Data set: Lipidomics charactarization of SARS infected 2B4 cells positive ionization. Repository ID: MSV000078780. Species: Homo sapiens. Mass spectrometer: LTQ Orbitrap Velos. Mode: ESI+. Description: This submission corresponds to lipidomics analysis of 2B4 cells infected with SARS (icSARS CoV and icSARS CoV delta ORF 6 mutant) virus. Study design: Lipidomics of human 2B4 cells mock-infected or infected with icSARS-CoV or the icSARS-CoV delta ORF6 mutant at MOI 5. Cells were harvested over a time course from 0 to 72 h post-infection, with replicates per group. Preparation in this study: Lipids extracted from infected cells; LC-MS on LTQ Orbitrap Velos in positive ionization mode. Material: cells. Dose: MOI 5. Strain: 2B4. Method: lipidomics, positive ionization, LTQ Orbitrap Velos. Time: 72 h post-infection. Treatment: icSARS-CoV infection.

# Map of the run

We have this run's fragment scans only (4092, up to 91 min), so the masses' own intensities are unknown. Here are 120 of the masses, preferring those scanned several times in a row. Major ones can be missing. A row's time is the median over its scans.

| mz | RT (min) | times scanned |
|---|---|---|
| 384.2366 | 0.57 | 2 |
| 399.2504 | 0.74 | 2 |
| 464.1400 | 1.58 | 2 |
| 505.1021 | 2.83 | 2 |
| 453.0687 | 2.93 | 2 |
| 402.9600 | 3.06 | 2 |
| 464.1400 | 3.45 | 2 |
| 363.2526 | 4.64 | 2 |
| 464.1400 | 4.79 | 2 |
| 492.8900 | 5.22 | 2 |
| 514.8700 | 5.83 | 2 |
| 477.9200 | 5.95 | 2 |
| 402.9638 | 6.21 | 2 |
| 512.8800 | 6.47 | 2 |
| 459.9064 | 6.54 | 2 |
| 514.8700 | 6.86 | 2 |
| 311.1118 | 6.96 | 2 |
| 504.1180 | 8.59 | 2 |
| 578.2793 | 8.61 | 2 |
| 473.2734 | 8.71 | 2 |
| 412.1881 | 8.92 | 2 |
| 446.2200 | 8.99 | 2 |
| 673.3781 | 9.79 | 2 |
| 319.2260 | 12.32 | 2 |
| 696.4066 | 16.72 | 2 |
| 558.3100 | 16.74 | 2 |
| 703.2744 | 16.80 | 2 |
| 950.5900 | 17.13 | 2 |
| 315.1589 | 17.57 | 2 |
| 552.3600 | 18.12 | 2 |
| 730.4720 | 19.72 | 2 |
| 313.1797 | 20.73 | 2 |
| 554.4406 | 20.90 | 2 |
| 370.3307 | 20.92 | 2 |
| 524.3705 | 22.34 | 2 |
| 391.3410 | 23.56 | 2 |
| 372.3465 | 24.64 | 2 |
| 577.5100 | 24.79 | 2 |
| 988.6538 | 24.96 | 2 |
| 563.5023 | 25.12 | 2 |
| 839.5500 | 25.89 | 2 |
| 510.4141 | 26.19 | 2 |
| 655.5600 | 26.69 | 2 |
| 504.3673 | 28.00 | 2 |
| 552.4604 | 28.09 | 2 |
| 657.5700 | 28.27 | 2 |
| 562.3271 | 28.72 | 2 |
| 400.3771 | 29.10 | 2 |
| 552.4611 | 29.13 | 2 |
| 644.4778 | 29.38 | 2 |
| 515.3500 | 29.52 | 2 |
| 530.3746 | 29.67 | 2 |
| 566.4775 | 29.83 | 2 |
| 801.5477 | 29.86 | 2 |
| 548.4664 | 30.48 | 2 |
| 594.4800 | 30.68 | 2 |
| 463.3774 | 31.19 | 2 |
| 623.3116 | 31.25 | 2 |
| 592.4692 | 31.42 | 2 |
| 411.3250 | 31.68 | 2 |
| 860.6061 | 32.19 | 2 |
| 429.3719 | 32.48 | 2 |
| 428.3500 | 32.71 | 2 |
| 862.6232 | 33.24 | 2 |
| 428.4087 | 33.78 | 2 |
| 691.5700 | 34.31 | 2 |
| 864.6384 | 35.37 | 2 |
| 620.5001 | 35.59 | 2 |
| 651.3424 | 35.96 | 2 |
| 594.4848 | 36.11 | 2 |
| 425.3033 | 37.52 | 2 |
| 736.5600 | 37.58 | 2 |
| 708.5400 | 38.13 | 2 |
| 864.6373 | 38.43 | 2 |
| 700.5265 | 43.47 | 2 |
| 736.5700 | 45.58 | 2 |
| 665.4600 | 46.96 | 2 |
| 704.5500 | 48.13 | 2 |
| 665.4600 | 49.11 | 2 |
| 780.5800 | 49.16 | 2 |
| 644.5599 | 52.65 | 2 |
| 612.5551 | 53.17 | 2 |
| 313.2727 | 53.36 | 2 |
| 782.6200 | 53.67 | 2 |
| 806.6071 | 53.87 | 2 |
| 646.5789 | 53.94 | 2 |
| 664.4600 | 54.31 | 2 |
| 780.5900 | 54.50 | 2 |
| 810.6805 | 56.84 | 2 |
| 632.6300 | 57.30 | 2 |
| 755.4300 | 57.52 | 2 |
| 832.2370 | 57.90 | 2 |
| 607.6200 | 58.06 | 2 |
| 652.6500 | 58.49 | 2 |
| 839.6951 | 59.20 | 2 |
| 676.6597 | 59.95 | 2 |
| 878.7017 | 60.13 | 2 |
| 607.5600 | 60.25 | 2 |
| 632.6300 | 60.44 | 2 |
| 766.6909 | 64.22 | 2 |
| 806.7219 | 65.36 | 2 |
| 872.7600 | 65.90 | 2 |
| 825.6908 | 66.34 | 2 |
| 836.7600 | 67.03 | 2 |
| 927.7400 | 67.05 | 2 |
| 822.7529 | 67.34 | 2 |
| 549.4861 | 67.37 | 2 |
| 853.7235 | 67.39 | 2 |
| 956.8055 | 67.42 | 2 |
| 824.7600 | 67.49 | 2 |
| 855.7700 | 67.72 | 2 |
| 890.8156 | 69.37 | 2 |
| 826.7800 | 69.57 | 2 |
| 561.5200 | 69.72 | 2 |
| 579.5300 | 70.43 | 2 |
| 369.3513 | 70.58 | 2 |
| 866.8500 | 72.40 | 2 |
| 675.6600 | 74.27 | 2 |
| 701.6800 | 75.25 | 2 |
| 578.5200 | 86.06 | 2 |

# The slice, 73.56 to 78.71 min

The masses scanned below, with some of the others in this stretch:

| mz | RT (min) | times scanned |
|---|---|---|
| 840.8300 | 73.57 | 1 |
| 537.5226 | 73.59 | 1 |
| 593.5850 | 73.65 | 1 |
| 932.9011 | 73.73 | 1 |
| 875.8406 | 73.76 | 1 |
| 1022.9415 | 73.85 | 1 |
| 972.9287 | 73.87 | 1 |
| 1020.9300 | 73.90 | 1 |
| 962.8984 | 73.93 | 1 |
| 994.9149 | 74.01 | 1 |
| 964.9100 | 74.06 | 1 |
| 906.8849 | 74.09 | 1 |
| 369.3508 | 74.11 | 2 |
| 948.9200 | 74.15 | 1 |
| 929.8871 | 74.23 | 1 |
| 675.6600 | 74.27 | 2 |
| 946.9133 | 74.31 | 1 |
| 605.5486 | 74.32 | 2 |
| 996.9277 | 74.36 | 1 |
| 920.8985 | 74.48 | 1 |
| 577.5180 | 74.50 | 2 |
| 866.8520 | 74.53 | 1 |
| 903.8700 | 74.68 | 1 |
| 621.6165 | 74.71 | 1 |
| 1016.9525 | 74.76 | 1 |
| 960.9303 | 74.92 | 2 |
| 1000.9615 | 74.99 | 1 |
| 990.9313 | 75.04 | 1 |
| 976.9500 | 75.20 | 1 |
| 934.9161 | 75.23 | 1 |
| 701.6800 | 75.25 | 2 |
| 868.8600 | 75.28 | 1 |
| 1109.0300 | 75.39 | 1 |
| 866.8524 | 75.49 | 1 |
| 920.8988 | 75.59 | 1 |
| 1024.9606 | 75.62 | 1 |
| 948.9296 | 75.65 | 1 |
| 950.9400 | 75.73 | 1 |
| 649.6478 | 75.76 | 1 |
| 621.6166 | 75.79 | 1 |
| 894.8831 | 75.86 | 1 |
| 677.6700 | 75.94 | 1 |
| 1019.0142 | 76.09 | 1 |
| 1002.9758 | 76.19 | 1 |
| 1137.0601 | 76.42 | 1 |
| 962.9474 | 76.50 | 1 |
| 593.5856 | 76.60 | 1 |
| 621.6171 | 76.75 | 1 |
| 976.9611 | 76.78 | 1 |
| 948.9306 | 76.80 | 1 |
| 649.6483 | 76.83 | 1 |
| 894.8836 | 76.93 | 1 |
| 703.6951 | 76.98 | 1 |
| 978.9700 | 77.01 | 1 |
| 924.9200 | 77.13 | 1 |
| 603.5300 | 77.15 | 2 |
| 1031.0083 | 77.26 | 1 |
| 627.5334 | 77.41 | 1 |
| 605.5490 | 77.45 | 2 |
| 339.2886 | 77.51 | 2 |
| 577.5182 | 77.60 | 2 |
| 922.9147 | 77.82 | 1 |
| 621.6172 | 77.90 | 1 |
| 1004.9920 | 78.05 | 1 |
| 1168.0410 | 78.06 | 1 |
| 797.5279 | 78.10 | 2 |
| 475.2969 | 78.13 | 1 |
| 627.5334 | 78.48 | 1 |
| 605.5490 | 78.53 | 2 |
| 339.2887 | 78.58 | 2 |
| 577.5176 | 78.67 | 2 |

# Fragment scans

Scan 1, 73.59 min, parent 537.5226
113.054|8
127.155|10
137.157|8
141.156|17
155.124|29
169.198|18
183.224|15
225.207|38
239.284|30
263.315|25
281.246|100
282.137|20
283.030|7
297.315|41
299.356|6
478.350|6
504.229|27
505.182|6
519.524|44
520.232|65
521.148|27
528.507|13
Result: Ion formula probably C35H69O3+. Some main peaks are unassigned, so the spectrum may be mixed.

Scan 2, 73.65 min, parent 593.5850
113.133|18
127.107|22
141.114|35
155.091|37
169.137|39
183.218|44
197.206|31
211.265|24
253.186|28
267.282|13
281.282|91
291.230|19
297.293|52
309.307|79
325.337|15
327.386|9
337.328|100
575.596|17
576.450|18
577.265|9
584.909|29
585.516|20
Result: Ion formula probably C39H77O3+. This scan alone may not settle the call. Some main peaks are unassigned, so the spectrum may be mixed.

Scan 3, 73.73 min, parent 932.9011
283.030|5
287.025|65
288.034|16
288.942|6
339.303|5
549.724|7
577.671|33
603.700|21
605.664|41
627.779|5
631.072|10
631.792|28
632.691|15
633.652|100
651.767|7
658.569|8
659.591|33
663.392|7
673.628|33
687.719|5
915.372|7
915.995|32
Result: Ion formula probably C60H118NO5+. This scan alone may not settle the call.

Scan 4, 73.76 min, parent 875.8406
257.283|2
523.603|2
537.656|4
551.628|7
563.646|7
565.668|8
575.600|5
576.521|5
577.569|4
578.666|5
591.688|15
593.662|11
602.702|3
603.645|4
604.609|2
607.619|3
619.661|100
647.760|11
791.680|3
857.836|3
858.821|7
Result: Ion formula C57H111O5+; adduct and structure open. This scan alone may not settle the call.

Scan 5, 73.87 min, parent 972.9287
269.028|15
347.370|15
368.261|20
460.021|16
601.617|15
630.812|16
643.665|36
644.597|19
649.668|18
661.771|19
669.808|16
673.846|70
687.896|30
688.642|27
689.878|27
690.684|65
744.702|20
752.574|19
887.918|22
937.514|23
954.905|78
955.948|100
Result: Ion formula probably C63H122NO5+.

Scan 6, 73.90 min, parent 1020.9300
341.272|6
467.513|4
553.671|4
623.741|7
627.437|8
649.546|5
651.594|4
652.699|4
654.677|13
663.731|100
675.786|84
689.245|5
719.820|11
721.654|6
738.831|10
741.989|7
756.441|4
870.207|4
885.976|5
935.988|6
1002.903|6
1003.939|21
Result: Ion formula probably C67H122NO5+. Another ion of the same compound would help confirm this.

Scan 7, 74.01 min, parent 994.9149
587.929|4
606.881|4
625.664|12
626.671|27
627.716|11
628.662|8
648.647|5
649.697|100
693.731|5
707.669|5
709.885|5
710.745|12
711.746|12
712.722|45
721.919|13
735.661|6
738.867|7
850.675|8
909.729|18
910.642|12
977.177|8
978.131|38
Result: Ion formula probably C63H121NNaO5+. Another ion of the same compound would help confirm this.

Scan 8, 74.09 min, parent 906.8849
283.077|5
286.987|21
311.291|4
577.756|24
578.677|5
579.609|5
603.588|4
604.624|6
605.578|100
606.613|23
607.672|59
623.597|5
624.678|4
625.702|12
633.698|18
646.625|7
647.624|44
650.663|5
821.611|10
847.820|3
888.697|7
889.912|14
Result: Ion formula probably C58H116NO5+.

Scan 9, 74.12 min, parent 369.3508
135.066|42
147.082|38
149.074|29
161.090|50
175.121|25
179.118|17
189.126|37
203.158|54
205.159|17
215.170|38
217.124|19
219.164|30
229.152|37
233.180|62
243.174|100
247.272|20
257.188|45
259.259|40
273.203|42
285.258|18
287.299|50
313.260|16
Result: Ion formula C27H45+; adduct and structure open. This scan alone may not settle the call. Some main peaks are unassigned, so the spectrum may be mixed.

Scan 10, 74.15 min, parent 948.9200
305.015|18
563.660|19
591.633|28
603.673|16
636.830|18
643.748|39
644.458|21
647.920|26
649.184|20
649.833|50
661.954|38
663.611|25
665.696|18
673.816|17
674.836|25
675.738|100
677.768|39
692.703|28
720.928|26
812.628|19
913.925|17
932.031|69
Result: Ion formula probably C61H120NO5+. The selected precursor is its M+2 isotope peak.

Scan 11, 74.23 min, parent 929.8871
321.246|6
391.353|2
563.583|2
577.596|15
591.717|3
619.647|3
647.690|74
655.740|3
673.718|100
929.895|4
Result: Ion formula probably C61H117O5+. This scan alone may not settle the call.

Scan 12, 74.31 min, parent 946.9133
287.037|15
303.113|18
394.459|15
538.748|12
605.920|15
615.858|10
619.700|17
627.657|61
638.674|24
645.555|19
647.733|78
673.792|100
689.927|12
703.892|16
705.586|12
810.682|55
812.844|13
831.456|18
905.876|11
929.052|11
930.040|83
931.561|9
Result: Ion formula probably C61H120NO5+. This scan alone may not settle the call.

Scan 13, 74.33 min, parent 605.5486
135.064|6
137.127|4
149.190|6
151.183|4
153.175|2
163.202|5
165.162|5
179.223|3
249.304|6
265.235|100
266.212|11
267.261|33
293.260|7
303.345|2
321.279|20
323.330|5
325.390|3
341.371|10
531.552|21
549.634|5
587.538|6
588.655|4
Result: Fragments: 587.538 C39H71O3+, 323.330 C22H43O+, 321.279 C21H37O2+. Ion formula probably C39H73O4+.

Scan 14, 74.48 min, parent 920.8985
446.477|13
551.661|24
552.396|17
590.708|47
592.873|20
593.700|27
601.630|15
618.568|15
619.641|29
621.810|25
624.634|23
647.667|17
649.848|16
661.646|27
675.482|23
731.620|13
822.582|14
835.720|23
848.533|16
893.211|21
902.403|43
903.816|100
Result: Ion formula probably C59H118NO5+.

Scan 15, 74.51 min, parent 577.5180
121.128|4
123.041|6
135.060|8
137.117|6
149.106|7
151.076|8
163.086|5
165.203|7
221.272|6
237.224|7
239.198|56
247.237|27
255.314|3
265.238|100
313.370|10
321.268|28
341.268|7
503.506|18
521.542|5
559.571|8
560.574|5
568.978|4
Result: Ion formula probably C37H69O4+. This scan alone may not settle the call. Some main peaks are unassigned, so the spectrum may be mixed.

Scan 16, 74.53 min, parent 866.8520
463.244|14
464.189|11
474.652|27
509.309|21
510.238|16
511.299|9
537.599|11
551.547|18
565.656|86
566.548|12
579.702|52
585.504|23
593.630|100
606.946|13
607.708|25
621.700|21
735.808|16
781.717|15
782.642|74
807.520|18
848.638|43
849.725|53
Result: Ion formula probably C55H112NO5+. This scan alone may not settle the call.

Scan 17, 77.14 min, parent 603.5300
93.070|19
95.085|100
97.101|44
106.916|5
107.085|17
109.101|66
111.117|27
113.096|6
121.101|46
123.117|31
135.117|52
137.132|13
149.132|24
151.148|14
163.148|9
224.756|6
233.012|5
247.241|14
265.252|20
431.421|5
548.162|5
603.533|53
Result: Ion C39H71O4+, likely [M+H-H2O]+ of C39H72O5; structure open. (p = 0.94)

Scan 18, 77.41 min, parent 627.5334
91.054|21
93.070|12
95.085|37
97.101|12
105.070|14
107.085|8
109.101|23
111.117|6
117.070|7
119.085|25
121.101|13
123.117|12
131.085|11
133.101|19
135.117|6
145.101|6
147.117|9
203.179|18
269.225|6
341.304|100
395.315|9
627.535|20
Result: Ion C41H71O4+, likely [M+H-H2O]+ of C41H72O5; structure open. (p = 0.95)

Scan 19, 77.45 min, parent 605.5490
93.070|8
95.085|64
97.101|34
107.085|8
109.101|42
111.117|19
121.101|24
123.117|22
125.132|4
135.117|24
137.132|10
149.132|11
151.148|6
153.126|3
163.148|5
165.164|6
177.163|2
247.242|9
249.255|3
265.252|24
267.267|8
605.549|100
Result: Assigned product ions: 109.101 C8H13+, 97.101 C7H13+, 95.085 C7H11+. Ion formula C39H73O4+; adduct and structure open. (p = 1.00) Likely class: Glycerolipids.

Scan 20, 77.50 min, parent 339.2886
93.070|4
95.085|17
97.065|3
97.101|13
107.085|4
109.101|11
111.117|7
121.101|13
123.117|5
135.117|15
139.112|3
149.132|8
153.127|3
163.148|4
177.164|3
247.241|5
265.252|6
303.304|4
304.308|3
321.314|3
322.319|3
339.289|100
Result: Peaks explained: 135.117 C10H15+, 121.101 C9H13+, 97.101 C7H13+, 95.085 C7H11+. Ion formula C21H39O3+; adduct and structure open. (p = 1.00)

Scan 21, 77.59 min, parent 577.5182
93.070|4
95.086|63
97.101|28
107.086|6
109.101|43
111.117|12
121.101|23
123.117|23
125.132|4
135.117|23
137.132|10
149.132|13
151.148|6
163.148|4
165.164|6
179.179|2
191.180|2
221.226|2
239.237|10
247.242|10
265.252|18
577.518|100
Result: Ion formula C37H69O4+; adduct and structure open. (p = 1.00)

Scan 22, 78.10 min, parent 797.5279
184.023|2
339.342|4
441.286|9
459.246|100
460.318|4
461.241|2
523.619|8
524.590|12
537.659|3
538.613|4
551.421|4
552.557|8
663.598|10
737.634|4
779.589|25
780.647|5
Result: Peaks explained: 459.246 C21H41NaO7P+, 441.286 C24H41O7+. Ion formula probably C42H79NaO10P+.

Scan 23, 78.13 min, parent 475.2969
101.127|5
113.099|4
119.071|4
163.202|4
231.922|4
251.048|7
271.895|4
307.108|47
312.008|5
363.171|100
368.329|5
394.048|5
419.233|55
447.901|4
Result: Ion C28H44O4P+, likely [M+H]+ of C28H43O4P; structure open. (p = 0.97).
Candidates for C28H43O4P [M+H]+, with the chance of each:
- bis(2,4-ditert-butylphenyl) hydrogen phosphate, CC(C)(C)c1ccc(OP(=O)(O)Oc2ccc(C(C)(C)C)cc2C(C)(C)C)c(C(C)(C)C)c1, p=0.35
- something else, p=0.65

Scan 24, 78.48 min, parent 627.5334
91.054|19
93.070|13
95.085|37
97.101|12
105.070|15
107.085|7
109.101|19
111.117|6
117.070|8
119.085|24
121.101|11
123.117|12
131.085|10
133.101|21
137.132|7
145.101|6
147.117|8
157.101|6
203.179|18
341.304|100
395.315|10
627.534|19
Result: Assigned ions: 341.304 C21H41O3+, 133.101 C10H13+, 119.085 C9H11+, 109.101 C8H13+, 95.085 C7H11+, 91.054 C7H7+. Ion C41H71O4+, likely [M+H-H2O]+ of C41H72O5; structure open. (p = 0.95)

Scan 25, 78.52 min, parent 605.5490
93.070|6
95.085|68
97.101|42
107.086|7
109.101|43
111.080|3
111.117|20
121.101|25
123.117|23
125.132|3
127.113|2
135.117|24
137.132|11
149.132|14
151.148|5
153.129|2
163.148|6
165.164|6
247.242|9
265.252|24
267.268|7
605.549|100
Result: Ion C39H73O4+, likely [M+H-H2O]+ of C39H74O5; structure open. (p = 0.95)

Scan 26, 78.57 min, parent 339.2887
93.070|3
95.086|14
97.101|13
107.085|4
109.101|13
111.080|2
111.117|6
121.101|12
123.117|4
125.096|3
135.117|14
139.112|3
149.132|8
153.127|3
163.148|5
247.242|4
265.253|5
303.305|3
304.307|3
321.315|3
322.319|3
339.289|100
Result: Ion formula C21H39O3+; adduct and structure open. (p = 1.00)

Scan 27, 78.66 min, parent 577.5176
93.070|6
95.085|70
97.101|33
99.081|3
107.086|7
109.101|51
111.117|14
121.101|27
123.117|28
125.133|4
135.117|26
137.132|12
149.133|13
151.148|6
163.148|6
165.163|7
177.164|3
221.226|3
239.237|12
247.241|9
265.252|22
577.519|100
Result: Fragment formulas: 135.117 C10H15+, 123.117 C9H15+, 121.101 C9H13+, 109.101 C8H13+, 97.101 C7H13+, 95.085 C7H11+. Ion formula C37H69O4+; adduct and structure open. (p = 1.00) Likely class: Glycerolipids.

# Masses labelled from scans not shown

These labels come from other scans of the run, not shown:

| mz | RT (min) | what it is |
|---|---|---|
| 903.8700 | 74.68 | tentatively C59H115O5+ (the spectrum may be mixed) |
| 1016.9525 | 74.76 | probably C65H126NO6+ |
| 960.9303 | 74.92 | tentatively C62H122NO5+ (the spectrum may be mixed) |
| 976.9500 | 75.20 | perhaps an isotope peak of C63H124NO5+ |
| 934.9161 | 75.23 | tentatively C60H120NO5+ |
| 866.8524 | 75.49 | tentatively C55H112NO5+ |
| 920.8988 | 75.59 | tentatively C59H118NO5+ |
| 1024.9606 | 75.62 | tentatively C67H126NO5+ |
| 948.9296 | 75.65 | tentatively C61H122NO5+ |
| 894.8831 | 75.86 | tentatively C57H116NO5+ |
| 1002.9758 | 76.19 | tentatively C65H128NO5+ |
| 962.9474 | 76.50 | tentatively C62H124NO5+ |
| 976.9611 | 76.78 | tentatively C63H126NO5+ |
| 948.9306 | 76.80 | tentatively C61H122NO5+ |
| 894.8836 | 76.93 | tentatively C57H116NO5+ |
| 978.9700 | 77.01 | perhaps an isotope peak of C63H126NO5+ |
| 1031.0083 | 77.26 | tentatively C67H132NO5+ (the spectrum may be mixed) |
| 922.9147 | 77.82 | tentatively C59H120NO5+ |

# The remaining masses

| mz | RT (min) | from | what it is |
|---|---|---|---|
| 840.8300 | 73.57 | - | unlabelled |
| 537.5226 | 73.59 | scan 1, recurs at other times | tentatively C35H69O3+ (the spectrum may be mixed) (perhaps background, or a peak's tail) |
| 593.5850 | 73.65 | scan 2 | tentatively C39H77O3+ (the spectrum may be mixed) |
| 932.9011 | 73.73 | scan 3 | tentatively C60H118NO5+ |
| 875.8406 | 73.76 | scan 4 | probably C57H111O5+ |
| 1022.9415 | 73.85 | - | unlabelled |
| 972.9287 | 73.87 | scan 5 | tentatively C63H122NO5+ |
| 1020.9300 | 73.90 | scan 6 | tentatively C67H122NO5+ |
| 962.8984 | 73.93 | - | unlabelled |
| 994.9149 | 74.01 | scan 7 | tentatively C63H121NNaO5+ |
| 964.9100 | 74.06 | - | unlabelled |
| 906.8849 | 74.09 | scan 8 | tentatively C58H116NO5+ |
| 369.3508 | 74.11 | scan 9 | probably C27H45+ (the spectrum may be mixed) |
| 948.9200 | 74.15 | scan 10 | perhaps an isotope peak of C61H120NO5+ |
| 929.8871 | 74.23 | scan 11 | tentatively C61H117O5+ |
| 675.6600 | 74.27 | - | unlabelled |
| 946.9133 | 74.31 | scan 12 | tentatively C61H120NO5+ |
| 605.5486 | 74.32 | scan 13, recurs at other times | tentatively C39H73O4+ (perhaps background, or a peak's tail) |
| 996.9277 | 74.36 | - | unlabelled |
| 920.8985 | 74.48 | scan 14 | tentatively C59H118NO5+ |
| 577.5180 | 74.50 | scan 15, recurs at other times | tentatively C37H69O4+ (the spectrum may be mixed) (perhaps background, or a peak's tail) |
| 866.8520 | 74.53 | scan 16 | tentatively C55H112NO5+ |
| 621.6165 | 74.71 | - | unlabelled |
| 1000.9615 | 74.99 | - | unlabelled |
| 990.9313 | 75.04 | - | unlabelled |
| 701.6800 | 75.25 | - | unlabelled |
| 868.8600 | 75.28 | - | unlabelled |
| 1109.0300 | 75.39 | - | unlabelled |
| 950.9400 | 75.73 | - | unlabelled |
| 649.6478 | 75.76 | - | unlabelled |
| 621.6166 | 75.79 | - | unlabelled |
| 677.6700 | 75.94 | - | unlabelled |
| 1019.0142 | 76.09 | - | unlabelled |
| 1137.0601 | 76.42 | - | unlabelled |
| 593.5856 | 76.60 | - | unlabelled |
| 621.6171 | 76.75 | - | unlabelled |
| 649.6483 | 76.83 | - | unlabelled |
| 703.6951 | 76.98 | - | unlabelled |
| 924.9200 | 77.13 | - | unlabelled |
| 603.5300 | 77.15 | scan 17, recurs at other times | probably C39H72O5 [M+H-H2O]+ (perhaps background, or a peak's tail) |
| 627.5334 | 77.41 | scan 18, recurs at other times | probably C41H72O5 [M+H-H2O]+ (perhaps background, or a peak's tail) |
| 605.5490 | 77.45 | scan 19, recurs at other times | C39H73O4+ (perhaps background, or a peak's tail) |
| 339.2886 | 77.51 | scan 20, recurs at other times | C21H39O3+ (perhaps background, or a peak's tail) |
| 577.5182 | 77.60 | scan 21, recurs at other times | C37H69O4+ (perhaps background, or a peak's tail) |
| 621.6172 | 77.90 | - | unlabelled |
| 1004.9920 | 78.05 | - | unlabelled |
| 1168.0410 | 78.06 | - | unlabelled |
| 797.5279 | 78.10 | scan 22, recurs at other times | tentatively C42H79NaO10P+ (perhaps background, or a peak's tail) |
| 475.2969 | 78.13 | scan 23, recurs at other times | probably C28H43O4P [M+H]+ (perhaps background, or a peak's tail) |
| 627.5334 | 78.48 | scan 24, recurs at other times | probably C41H72O5 [M+H-H2O]+ (perhaps background, or a peak's tail) |
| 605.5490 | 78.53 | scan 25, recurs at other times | probably C39H74O5 [M+H-H2O]+ (perhaps background, or a peak's tail) |
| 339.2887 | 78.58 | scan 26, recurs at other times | C21H39O3+ (perhaps background, or a peak's tail) |
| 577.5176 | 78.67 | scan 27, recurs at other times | C37H69O4+ (perhaps background, or a peak's tail) |